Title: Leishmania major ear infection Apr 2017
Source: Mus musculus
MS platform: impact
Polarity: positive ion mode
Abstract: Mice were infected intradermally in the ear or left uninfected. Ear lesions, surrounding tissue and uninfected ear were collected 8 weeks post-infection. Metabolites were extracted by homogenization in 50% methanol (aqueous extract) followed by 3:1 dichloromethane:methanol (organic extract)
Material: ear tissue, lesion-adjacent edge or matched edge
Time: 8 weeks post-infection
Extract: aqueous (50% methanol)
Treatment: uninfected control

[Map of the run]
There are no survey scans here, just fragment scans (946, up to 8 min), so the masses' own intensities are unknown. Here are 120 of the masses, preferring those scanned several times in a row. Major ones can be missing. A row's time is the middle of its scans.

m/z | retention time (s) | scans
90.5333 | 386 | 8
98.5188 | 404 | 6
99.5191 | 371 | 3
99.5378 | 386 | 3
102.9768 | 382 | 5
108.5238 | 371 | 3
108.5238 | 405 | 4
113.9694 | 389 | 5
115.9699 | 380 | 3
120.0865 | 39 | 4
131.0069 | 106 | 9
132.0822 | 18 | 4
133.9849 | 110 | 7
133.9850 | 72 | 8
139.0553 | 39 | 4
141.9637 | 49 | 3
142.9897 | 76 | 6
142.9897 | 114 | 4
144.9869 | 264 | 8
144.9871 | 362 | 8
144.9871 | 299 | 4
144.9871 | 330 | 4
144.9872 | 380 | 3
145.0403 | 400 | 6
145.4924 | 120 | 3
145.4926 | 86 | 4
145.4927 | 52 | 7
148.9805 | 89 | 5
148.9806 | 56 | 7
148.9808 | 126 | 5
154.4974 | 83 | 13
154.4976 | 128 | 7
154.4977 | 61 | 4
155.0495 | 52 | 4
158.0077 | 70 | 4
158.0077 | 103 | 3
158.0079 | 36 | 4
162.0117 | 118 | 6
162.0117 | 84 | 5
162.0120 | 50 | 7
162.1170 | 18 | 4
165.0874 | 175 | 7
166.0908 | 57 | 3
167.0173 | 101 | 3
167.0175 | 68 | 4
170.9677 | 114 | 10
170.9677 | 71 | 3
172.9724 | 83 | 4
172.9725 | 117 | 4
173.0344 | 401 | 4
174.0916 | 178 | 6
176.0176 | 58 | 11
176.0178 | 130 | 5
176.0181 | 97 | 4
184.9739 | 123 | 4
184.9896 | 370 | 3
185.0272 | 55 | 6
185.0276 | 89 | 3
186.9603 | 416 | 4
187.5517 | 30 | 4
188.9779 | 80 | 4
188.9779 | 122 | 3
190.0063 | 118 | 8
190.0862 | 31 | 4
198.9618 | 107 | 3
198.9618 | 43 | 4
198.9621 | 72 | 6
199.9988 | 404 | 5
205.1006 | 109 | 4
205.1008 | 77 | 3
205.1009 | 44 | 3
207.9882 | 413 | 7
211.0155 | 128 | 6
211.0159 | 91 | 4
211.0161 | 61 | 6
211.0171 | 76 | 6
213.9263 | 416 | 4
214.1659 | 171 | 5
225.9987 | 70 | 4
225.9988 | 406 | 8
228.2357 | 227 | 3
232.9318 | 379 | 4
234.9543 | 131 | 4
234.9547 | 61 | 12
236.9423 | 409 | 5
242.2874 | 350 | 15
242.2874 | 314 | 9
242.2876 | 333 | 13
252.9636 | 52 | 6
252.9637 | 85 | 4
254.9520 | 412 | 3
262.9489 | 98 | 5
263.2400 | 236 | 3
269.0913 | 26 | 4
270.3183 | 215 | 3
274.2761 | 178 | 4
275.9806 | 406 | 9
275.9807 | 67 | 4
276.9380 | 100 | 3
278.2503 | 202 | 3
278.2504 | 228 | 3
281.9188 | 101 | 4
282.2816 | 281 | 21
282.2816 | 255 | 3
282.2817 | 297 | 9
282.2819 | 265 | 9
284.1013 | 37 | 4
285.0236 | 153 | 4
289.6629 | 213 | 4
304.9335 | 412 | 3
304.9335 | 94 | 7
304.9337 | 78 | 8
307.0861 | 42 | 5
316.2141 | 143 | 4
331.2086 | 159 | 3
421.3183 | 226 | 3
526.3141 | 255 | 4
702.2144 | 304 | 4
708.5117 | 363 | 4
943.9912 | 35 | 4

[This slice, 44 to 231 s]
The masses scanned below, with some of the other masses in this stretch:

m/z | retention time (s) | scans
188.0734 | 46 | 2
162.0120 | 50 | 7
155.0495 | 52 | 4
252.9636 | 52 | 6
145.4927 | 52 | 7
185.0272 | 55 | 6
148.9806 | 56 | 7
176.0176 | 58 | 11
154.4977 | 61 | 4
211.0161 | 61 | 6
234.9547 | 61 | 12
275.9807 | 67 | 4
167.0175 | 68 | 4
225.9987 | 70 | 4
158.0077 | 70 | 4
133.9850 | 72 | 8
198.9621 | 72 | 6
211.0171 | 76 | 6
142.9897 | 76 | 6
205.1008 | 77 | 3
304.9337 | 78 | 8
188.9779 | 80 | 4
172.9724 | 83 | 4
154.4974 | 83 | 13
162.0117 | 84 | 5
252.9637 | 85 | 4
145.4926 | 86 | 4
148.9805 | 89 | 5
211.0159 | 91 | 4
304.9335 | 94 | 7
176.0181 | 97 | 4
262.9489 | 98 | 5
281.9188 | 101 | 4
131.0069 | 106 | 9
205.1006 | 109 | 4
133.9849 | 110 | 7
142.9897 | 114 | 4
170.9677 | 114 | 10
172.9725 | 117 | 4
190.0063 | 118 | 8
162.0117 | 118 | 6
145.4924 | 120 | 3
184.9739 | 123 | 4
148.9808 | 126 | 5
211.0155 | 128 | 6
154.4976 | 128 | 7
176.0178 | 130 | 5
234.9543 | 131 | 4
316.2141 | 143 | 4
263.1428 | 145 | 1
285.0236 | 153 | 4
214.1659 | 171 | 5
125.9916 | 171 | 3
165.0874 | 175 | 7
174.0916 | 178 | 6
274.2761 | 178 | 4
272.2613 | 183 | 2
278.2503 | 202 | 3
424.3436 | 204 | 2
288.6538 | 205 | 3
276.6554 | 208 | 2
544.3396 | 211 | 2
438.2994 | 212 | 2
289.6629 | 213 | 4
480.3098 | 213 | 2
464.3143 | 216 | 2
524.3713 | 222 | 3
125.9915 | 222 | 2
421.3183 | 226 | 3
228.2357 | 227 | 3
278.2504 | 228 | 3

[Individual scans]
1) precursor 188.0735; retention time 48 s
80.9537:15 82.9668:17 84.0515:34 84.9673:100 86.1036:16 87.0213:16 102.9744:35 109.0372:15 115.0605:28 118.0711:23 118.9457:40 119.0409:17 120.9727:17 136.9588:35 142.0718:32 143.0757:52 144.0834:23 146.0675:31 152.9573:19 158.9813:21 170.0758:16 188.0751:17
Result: Ion formula probably C8H14NO2S+. The call may need more than this one scan. Much of the strong signal is not assigned to this ion.

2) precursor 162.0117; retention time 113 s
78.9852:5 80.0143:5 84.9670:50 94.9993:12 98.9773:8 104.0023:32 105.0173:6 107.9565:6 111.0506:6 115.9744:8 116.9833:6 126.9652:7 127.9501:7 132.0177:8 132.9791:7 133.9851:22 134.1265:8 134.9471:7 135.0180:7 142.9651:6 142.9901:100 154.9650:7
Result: Unknown.

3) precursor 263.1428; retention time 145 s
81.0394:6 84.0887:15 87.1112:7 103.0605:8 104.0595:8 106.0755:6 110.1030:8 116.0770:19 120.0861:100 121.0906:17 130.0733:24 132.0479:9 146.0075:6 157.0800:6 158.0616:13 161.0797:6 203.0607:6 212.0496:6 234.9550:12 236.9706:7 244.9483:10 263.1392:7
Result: Formula candidates: C11H23N2O3S+, score 0.13.

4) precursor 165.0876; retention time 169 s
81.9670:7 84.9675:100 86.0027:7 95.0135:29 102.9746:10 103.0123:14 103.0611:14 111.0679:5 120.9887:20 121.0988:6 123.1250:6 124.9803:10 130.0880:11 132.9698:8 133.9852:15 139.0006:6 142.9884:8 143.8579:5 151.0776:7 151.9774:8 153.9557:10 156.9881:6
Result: Unknown.

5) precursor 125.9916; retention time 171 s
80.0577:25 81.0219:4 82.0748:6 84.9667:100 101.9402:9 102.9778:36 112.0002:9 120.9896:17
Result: Likely inorganic or metal-containing ion. Estimated probability 0.80.

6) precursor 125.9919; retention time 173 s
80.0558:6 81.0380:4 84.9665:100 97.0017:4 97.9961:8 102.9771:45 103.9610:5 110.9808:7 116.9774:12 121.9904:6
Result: Likely inorganic or metal-containing ion. Estimated probability 0.80.

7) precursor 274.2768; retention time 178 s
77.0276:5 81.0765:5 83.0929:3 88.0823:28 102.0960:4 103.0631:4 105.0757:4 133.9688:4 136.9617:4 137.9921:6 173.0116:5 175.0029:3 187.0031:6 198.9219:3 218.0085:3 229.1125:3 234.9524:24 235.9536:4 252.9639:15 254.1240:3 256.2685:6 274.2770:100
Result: Precursor loses H2O to 256.2685.

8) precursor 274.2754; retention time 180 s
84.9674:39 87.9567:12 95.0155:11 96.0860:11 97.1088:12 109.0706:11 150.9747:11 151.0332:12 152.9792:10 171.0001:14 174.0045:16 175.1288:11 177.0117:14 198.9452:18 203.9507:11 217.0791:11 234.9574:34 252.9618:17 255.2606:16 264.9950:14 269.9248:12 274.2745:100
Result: Not annotated.

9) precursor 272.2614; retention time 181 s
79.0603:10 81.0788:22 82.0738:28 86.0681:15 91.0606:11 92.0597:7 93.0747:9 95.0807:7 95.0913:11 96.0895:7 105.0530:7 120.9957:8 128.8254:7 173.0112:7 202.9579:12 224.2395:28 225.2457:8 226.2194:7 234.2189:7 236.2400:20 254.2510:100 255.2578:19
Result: Precursor loses H2O to 254.2510, 2 H2O to 236.2400.

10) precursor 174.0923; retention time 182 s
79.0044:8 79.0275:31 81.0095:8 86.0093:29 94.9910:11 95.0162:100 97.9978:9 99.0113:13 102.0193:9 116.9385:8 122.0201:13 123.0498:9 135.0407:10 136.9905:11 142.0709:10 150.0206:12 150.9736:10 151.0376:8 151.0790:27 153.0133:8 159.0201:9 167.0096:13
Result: No confident match or formula.

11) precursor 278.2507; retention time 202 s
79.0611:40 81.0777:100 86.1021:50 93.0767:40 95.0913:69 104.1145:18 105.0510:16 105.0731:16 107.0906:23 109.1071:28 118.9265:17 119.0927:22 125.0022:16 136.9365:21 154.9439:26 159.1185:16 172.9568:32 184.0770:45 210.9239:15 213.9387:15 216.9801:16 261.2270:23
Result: Precursor loses NH3 to 261.2270.

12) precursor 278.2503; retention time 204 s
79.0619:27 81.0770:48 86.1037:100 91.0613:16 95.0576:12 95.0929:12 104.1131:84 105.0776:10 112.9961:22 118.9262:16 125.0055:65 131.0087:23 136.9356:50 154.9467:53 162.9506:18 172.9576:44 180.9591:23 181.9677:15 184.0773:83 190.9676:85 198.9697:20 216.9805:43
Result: Ion formula probably C18H32NO+. This scan alone may not settle the call. Much of the strong signal is not assigned to this ion.

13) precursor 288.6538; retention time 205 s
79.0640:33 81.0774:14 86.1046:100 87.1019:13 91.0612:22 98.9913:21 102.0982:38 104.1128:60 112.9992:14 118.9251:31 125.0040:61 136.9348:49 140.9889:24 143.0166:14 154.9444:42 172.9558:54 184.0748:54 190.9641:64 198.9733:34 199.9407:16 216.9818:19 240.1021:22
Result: Unassigned.

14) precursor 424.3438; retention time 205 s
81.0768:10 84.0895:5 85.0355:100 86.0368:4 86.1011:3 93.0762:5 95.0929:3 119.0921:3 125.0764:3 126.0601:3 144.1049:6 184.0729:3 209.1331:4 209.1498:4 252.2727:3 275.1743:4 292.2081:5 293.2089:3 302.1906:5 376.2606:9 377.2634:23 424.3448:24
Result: Ion formula probably C25H46NO4+. This scan alone may not settle the call.

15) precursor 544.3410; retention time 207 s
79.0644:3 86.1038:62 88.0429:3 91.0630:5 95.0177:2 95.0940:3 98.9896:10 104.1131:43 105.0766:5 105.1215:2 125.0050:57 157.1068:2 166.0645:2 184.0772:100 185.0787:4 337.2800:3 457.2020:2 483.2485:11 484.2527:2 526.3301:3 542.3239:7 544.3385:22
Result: Ion C28H51NO7P+, likely [M+H]+ of C28H50NO7P; structure open. Much of the strong signal is not assigned to this ion.

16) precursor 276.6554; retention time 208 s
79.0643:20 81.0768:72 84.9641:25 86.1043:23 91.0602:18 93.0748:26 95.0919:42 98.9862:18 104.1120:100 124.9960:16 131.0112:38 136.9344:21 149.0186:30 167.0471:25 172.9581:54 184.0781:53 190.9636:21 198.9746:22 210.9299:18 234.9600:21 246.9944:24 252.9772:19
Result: Likely inorganic or metal-containing ion. This scan alone may not settle the call. Estimated probability 0.78.

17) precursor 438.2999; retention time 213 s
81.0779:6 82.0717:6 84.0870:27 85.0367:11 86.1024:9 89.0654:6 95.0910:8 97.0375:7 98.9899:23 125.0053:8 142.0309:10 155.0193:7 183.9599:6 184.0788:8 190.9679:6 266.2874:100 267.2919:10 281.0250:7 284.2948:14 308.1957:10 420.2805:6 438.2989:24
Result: Ion formula probably C21H45NO6P+. Estimated probability 0.80.
Peaks: 266.2874 C18H36N+ (loss of C3H9O6P); 284.2948 C18H38NO+ (loss of C3H7O5P); 438.2989 precursor

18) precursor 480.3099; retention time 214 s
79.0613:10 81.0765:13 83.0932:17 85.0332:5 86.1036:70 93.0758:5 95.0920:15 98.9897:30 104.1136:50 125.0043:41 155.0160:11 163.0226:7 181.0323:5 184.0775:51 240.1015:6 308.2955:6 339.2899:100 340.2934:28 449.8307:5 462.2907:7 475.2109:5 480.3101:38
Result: Composition C23H47NO7P+; not identified further.

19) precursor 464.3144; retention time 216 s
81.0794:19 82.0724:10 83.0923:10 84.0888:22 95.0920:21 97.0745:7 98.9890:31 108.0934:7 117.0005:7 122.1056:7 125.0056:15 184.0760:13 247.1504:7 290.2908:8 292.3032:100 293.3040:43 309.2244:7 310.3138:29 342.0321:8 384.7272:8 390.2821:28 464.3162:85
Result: Likely the lipid LPE O-18:2 (C23H46NO6P, [M+H]+). Estimated probability 0.76.
Peaks: 184.0760 C12H10NO+; 247.1504 C19H19+; 292.3032 C20H38N+ (loss of C3H9O6P); 310.3138 C20H40NO+ (loss of C3H7O5P); 390.2821 C20H41NO4P+ (loss of C3H6O2); 464.3162 precursor

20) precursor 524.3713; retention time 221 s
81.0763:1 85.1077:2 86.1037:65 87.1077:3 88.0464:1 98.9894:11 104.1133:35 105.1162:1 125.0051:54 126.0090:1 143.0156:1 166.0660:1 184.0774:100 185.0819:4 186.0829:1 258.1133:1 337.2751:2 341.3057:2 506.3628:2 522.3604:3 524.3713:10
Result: Composition C26H55NO7P+; not identified further. This scan alone may not settle the call. Much of the strong signal is not assigned to this ion.

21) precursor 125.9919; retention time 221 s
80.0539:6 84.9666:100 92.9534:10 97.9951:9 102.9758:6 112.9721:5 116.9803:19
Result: Likely inorganic or metal-containing ion. Estimated probability 0.80.

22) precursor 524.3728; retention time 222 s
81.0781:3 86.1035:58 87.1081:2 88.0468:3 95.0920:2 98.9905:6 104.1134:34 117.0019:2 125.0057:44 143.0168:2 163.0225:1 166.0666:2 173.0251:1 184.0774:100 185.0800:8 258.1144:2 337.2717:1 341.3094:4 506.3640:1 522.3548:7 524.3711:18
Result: Composition C26H55NO7P+; not identified further. This scan alone may not settle the call. Much of the strong signal is not assigned to this ion.

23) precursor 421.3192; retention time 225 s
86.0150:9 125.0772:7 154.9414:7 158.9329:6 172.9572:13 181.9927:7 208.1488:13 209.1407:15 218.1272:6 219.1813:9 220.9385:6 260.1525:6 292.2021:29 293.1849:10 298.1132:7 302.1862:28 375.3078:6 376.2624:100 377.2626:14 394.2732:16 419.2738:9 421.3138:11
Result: Precursor loses C2H7N to 376.2624.

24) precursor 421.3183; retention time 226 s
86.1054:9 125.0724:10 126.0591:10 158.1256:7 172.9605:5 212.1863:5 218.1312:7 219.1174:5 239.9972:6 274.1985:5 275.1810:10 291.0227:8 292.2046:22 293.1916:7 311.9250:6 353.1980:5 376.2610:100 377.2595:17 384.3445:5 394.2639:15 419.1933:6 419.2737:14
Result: Precursor loses C2H7N to 376.2610.

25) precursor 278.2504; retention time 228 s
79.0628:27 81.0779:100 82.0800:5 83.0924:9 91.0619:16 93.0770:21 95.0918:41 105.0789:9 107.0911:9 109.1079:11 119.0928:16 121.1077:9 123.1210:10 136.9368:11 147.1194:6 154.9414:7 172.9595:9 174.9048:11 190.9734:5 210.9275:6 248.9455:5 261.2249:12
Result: Composition C18H32NO+; not identified further. This scan alone may not settle the call. Much of the strong signal is not assigned to this ion.

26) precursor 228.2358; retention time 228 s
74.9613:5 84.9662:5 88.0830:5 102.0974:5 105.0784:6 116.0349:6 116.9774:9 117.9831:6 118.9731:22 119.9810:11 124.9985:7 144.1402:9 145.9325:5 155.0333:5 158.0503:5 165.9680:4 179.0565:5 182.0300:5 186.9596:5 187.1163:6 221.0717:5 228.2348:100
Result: No confident match or formula.

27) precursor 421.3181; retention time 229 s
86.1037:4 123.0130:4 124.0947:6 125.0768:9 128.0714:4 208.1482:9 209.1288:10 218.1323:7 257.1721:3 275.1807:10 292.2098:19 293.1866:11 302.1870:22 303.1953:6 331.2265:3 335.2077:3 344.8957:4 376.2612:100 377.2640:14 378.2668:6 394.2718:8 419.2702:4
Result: Precursor loses C2H7N to 376.2612. Formula candidates: C23H41N4O3+, score 0.08.

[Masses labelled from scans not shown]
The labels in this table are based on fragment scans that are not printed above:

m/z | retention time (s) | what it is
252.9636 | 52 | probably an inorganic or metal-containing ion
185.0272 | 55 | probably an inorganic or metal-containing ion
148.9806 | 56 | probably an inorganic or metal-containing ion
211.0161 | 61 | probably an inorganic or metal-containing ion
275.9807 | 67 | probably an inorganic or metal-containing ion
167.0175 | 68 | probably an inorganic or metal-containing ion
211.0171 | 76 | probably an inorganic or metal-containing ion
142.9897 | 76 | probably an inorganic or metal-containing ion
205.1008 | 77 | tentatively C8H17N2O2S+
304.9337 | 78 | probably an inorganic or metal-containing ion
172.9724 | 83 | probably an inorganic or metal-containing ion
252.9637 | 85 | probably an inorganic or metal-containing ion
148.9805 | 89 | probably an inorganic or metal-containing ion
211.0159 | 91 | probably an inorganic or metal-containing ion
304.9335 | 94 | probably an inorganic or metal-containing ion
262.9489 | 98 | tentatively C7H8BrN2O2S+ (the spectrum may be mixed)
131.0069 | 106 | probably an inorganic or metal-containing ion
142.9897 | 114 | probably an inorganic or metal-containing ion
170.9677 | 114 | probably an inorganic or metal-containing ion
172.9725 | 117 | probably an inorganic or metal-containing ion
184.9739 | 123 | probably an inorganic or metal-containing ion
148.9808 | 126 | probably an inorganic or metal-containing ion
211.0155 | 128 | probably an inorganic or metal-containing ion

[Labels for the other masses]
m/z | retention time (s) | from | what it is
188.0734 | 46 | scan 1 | tentatively C8H14NO2S+ (the spectrum may be mixed)
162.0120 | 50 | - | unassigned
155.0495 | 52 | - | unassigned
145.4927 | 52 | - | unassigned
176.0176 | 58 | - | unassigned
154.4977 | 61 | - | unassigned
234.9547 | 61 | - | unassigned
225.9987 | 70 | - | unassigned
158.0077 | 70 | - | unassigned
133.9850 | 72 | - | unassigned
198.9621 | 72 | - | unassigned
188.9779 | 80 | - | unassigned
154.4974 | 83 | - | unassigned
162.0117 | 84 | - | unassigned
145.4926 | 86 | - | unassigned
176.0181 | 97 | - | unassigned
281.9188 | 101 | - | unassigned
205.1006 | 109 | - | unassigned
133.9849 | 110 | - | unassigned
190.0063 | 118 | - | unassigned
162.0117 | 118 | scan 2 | unassigned
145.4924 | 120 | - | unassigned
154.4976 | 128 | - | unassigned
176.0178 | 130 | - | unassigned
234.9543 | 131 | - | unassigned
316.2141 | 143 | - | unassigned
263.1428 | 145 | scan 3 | unassigned
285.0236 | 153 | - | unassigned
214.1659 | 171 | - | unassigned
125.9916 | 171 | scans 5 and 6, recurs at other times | probably an inorganic or metal-containing ion (perhaps background, or a peak's tail)
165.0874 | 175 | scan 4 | unassigned
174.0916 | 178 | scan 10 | unassigned
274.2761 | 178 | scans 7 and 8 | unassigned
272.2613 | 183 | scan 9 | unassigned
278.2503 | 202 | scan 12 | tentatively C18H32NO+ (the spectrum may be mixed)
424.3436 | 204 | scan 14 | tentatively C25H46NO4+
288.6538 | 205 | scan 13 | unassigned
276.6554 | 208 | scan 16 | probably an inorganic or metal-containing ion
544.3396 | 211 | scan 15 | probably C28H50NO7P [M+H]+ (the spectrum may be mixed)
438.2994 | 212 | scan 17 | tentatively C21H45NO6P+
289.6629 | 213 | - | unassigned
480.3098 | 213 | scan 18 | probably C23H47NO7P+
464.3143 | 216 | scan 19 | likely LPE O-18:2, C23H46NO6P [M+H]+
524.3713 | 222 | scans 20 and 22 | probably C26H55NO7P+ (the spectrum may be mixed)
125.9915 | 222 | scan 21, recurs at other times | probably an inorganic or metal-containing ion (perhaps background, or a peak's tail)
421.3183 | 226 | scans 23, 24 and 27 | unassigned
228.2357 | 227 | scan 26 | unassigned
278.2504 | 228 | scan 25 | probably C18H32NO+ (the spectrum may be mixed)